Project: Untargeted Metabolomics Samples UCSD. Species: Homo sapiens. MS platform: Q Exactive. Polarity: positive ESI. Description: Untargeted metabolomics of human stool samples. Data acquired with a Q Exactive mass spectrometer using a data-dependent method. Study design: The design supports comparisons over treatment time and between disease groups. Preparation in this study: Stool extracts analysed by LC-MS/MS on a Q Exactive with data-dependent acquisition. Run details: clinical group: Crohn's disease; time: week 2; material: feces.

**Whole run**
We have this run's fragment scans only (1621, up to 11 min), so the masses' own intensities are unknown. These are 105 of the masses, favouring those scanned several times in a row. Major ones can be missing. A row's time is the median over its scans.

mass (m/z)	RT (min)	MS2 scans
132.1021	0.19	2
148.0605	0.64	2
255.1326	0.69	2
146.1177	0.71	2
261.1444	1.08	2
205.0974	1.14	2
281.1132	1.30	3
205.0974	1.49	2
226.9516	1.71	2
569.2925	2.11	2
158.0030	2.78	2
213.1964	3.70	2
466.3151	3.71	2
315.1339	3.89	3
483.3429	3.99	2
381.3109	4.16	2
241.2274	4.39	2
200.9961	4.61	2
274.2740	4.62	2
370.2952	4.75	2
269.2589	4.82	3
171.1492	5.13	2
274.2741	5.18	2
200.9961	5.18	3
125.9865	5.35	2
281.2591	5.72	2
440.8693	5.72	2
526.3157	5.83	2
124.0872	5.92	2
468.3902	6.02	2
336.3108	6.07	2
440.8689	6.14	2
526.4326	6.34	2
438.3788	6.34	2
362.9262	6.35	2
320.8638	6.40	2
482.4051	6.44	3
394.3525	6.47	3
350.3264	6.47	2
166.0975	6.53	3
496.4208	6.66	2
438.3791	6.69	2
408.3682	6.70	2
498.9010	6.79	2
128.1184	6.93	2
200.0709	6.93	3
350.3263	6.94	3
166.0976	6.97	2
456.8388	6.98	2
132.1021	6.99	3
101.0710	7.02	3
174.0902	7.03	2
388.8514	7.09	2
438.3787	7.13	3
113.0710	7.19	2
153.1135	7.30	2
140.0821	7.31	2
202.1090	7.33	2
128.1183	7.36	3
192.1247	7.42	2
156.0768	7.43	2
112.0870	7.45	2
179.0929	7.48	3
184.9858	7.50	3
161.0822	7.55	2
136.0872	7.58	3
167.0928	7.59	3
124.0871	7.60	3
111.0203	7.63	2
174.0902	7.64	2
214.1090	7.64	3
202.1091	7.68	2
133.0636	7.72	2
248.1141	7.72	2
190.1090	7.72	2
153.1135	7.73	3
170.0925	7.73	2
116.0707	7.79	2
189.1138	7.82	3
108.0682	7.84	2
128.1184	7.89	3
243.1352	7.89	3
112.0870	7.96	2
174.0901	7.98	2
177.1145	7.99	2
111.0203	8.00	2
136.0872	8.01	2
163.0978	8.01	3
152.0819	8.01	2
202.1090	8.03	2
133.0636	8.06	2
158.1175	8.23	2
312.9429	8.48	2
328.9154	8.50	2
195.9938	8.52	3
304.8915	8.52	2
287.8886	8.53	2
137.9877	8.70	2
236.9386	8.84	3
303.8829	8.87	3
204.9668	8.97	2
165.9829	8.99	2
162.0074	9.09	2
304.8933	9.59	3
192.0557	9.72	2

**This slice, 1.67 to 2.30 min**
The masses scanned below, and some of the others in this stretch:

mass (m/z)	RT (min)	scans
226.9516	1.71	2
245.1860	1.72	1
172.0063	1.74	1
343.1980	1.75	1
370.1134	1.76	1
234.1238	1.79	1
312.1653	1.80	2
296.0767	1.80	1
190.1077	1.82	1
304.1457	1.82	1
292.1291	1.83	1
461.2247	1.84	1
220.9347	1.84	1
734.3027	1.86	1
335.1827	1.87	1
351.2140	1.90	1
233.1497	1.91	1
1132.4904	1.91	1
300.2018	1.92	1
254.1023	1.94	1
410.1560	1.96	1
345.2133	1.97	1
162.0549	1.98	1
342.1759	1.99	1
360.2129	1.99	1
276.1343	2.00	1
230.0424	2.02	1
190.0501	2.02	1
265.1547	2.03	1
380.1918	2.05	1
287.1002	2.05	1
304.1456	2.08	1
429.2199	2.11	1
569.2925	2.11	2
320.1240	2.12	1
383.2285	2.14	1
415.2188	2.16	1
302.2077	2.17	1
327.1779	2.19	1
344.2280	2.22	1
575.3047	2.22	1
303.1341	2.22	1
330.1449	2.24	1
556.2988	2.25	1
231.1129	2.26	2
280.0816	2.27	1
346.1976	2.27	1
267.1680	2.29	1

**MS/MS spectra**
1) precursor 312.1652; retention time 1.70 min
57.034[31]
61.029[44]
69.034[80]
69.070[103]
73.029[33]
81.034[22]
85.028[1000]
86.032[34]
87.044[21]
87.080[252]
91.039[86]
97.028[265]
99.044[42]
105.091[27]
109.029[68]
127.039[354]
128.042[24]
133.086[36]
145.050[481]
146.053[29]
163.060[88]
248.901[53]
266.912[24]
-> Fragment formulas: 145.050 C6H9O4+, 127.039 C6H7O3+, 97.028 C5H5O2+, 87.080 C5H11O+, 85.028 C4H5O2+, 69.070 C5H9+. Likely formula C12H22O8 ([M+NH4]+, ion C12H26NO8+).

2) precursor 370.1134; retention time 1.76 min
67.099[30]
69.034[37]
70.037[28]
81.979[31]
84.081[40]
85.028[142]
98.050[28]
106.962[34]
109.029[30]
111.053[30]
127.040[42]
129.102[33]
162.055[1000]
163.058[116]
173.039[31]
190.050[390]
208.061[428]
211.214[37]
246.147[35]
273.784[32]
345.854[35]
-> Likely formula C16H19NO9 ([M+H]+, ion C16H20NO9+).
Possible structures for C16H19NO9 [M+H]+ (probability): 7-hydroxy-2-oxindole-3-acetic acid beta-glucoside, O=C(O)CC1C(=O)Nc2c(OC3OC(CO)C(O)C(O)C3O)cccc21, p=0.14; other, p=0.86

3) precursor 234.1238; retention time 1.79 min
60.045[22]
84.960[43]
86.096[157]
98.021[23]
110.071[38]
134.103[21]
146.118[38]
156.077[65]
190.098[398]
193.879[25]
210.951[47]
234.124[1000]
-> Precursor loses C6H6 to 156.077. Fragment formulas: 190.098 C10H12N3O+, 156.077 C6H10N3O2+, 110.071 C5H8N3+, 86.096 C5H12N+, 60.045 C2H6NO+. Best ion formula, uncertain: C12H16N3O2+.

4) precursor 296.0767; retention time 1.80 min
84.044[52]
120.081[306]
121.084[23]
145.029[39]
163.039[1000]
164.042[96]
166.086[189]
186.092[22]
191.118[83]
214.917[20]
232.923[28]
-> Likely formula C13H13NO7 ([M+H]+, ion C13H14NO7+).
Possible structures for C13H13NO7 [M+H]+ (probability): N-Caffeoyl-aspartic acid, O=C(O)CC(NC(=O)C=Cc1ccc(O)c(O)c1)C(=O)O, p=0.46; other, p=0.54

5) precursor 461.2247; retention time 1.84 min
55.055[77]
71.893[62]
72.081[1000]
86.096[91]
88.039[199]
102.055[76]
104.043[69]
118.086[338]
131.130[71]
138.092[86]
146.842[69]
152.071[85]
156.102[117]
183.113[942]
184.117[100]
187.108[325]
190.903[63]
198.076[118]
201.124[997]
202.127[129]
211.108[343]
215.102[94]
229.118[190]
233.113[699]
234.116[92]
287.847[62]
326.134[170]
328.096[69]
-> Likely formula C19H32N4O9 ([M+H]+, ion C19H33N4O9+). Class: Polypeptides.
Possible structures for C19H32N4O9 [M+H]+ (probability): CC(C)C(NC(=O)C(CC(=O)O)NC(=O)C(NC(=O)C(N)CCC(=O)O)C(C)C)C(=O)O (in silico), p=0.17; other, p=0.83

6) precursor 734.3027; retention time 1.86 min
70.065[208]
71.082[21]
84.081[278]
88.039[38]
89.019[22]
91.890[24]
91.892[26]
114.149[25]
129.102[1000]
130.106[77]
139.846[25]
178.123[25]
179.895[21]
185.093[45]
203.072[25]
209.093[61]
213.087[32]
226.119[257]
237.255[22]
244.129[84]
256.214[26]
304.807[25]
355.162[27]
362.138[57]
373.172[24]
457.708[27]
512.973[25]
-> Composition C29H48N7O13S+; not identified further. Class: Polypeptides.

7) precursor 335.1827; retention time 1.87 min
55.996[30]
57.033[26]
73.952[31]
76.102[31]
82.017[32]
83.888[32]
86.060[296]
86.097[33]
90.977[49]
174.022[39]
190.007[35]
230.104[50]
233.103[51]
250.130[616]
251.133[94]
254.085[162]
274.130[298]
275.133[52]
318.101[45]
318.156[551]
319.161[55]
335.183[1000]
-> Precursor loses NH3 to 318.156. By mass alone: 86.097 C5H12N+, 86.060 C4H8NO+. Tentative formulas, best first: C15H31N2O2S2+, score 0.32.

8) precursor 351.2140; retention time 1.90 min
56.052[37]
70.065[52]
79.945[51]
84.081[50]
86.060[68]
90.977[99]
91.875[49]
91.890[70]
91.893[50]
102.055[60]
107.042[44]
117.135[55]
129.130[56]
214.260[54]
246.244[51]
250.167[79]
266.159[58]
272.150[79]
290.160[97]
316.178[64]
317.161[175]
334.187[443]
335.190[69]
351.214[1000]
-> Precursor loses NH3 to 334.187, H2O + NH3 to 316.178. By mass alone: 102.055 C4H8NO2+, 86.060 C4H8NO+, 84.081 C5H10N+, 70.065 C4H8N+.

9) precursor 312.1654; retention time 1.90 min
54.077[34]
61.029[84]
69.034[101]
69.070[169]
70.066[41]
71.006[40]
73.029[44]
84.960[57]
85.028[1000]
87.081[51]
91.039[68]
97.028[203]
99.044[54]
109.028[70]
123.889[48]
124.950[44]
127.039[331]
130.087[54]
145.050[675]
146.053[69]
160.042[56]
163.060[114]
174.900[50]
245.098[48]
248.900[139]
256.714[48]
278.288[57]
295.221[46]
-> Fragment formulas: 163.060 C6H11O5+, 145.050 C6H9O4+, 127.039 C6H7O3+, 97.028 C5H5O2+, 85.028 C4H5O2+, 69.070 C5H9+. Likely formula C12H22O8 ([M+NH4]+, ion C12H26NO8+).

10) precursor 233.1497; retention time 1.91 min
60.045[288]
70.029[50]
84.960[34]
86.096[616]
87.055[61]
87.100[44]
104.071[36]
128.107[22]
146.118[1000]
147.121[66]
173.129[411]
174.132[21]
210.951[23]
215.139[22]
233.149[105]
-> Fragment formulas: 173.129 C8H17N2O2+, 146.118 C7H16NO2+, 86.096 C5H12N+, 60.045 C2H6NO+. Level 3: related to the [M+H]+ ion of Serylleucine, CC(C)CC(NC(=O)C(N)CO)C(=O)O, with +CH2 (+14.0157 Da). Formula C10H20N2O4, [M+H]+. Likely change: one more CH2 (methylated form or homolog). The formula is firmer than the structure.

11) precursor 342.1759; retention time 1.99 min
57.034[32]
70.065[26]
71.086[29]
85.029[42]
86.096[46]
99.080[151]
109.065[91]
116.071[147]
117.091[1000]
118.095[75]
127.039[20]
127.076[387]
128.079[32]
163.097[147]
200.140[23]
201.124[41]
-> Likely formula C13H24O9 ([M+NH4]+, ion C13H28NO9+). Class: Fatty Acyls.

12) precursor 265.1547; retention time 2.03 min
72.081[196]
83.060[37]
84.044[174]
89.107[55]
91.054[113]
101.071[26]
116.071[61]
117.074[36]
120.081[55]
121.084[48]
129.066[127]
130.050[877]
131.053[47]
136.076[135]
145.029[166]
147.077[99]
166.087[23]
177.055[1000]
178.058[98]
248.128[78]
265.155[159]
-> Assigned product ions: 177.055 C10H9O3+, 145.029 C9H5O2+, 136.076 C8H10NO+, 130.050 C5H8NO3+, 84.044 C4H6NO+, 72.081 C4H10N+. Composition C14H21N2O3+; not identified further. Class: Cinnamic acids and derivatives.

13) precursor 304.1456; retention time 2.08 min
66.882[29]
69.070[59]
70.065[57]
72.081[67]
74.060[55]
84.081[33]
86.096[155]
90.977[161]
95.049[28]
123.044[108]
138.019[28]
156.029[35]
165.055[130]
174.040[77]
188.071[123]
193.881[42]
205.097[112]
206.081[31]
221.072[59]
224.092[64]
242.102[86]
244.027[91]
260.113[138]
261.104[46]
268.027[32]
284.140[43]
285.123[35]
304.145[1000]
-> Precursor loses HF to 284.140. By mass alone: 86.096 C5H12N+, 74.060 C3H8NO+, 72.081 C4H10N+, 70.065 C4H8N+, 69.070 C5H9+. Possible markers: 86.096 (leucine or isoleucine immonium), 70.065 (proline immonium).

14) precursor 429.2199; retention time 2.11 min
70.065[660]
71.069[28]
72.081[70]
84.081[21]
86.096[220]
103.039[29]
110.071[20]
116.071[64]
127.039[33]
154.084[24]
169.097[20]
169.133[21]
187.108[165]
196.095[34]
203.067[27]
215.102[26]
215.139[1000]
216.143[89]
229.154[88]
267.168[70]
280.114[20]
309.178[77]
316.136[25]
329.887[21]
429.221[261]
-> Likely formula C18H34N2O8 ([M+Na]+, ion C18H34N2NaO8+). This scan alone may not settle the call.

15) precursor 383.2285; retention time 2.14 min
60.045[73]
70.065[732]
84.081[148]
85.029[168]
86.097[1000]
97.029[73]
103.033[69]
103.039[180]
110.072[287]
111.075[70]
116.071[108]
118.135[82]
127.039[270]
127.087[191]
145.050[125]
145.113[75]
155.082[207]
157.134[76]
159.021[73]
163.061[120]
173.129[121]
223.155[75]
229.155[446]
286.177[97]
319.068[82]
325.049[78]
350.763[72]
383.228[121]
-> Best ion formula, uncertain: C18H31N4O5+. Another ion of the same compound would help confirm this.

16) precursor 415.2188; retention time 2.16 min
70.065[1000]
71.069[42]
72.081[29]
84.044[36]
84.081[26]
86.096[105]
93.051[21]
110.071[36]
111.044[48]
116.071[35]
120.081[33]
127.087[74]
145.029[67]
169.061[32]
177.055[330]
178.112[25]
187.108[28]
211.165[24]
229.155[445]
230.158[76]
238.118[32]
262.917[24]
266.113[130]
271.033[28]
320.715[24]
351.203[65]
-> Likely formula C18H30N4O7 ([M+H]+, ion C18H31N4O7+). Class: Polypeptides.
Possible structures for C18H30N4O7 [M+H]+ (probability): CCC(C)C(NC(=O)C1CCCN1C(=O)CNC(=O)C(N)CCC(=O)O)C(=O)O (in silico), p=0.06; CC(C)CC(NC(=O)C1CCCN1C(=O)CNC(=O)C(N)CCC(=O)O)C(=O)O (in silico), p=0.04; other, p=0.90

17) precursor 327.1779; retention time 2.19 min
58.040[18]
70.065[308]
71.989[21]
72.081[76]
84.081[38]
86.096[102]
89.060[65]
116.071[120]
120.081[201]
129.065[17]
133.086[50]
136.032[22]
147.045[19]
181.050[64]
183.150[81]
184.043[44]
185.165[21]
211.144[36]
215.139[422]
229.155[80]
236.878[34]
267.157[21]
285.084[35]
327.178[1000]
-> By mass alone: 120.081 C8H10N+, 116.071 C5H10NO2+, 86.096 C5H12N+, 72.081 C4H10N+, 70.065 C4H8N+. Possible markers: 120.081 (phenylalanine immonium), 86.096 (leucine or isoleucine immonium), 70.065 (proline immonium).

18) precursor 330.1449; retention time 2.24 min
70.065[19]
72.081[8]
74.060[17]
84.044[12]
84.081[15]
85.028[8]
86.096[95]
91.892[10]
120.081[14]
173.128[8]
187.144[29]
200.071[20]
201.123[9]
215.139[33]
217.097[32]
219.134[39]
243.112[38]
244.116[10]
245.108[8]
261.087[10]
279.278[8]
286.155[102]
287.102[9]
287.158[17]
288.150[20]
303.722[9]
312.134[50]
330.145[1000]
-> Fragment formulas: 312.134 C17H18N3O3+, 286.155 C16H20N3O2+, 243.112 C14H15N2O2+, 217.097 C12H13N2O2+, 200.071 C12H10NO2+, 86.096 C5H12N+. Likely formula C17H19N3O4 ([M+H]+, ion C17H20N3O4+).
Possible structures for C17H19N3O4 [M+H]+ (probability): O=C(O)c1cn(C2CC2)c2cc(N3CCNCC3)c(O)cc2c1=O, p=0.13; CC1COc2c(N3CCNCC3)ccc3c(=O)c(C(=O)O)cn1c23 (in silico), p=0.03; other, p=0.84

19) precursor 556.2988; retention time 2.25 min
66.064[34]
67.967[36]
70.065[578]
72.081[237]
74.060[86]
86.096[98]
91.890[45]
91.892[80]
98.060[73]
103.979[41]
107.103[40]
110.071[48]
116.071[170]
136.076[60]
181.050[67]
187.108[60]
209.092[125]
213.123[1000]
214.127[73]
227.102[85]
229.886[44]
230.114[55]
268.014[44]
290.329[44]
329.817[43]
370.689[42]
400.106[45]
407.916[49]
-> Likely formula C25H41N5O9 ([M+H]+, ion C25H42N5O9+). Class: Polypeptides.
Possible structures for C25H41N5O9 [M+H]+ (probability): CC(=O)NC(C(=O)NC(C(=O)NC(C(=O)N1CCCC1C(=O)N1CCCC1C(=O)O)C(C)C)C(C)O)C(C)O (in silico), p=0.20; other, p=0.80

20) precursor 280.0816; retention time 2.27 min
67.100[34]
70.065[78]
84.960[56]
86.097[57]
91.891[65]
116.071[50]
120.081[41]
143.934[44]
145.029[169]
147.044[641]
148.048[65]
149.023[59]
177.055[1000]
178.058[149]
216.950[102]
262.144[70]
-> By mass alone: 70.065 C4H8N+. Tentative formulas, best first: C13H14NO6+, score 0.90. The first would be C13H13NO6 as [M+H]+.

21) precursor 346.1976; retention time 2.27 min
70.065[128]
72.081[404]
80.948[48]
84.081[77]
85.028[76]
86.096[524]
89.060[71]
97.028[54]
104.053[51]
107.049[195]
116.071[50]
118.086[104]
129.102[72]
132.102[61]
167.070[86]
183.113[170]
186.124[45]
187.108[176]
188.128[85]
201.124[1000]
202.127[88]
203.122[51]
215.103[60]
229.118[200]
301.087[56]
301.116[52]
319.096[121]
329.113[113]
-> Likely formula C15H27N3O6 ([M+H]+, ion C15H28N3O6+).

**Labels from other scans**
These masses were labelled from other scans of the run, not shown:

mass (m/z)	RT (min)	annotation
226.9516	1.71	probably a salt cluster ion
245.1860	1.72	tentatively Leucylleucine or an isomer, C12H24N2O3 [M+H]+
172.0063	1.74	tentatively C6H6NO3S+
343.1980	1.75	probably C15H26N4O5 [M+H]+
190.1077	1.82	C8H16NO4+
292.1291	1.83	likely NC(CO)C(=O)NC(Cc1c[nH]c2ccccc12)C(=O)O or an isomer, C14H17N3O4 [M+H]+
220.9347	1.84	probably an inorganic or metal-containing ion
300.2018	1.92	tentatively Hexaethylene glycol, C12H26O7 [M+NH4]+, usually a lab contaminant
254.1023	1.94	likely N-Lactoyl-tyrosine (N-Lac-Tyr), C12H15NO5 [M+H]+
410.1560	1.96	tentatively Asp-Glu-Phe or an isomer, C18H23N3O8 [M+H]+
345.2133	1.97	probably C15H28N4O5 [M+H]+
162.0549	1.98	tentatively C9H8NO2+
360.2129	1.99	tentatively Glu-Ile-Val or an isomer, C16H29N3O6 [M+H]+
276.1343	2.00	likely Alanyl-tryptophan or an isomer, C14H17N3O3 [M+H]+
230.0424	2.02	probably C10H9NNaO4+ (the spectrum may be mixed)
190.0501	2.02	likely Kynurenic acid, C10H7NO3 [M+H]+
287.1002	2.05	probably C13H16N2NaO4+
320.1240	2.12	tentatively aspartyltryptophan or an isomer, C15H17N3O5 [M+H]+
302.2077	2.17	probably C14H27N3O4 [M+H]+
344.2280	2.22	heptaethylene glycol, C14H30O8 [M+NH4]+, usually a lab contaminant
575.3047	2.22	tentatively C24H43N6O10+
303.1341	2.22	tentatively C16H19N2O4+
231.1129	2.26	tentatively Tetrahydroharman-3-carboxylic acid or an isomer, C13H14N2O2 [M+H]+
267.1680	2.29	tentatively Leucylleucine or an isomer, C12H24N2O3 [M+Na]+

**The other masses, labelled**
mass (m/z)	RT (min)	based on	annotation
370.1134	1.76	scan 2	probably C16H19NO9 [M+H]+
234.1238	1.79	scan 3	tentatively C12H16N3O2+
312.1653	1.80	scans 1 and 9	probably C12H22O8 [M+NH4]+
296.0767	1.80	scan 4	probably C13H13NO7 [M+H]+
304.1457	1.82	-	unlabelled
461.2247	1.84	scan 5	probably C19H32N4O9 [M+H]+
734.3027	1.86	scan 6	C29H48N7O13S+
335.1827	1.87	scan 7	unlabelled
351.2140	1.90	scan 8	unlabelled
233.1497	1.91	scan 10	probably C10H20N2O4 [M+H]+
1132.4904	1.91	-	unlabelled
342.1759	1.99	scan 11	probably C13H24O9 [M+NH4]+
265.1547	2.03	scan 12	C14H21N2O3+
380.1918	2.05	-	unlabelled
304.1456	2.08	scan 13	unlabelled
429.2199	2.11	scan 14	probably C18H34N2O8 [M+Na]+
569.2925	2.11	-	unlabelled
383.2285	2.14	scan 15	tentatively C18H31N4O5+
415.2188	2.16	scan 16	probably C18H30N4O7 [M+H]+
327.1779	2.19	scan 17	unlabelled
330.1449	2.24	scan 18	probably C17H19N3O4 [M+H]+
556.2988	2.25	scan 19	probably C25H41N5O9 [M+H]+
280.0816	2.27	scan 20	unlabelled
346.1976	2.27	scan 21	probably C15H27N3O6 [M+H]+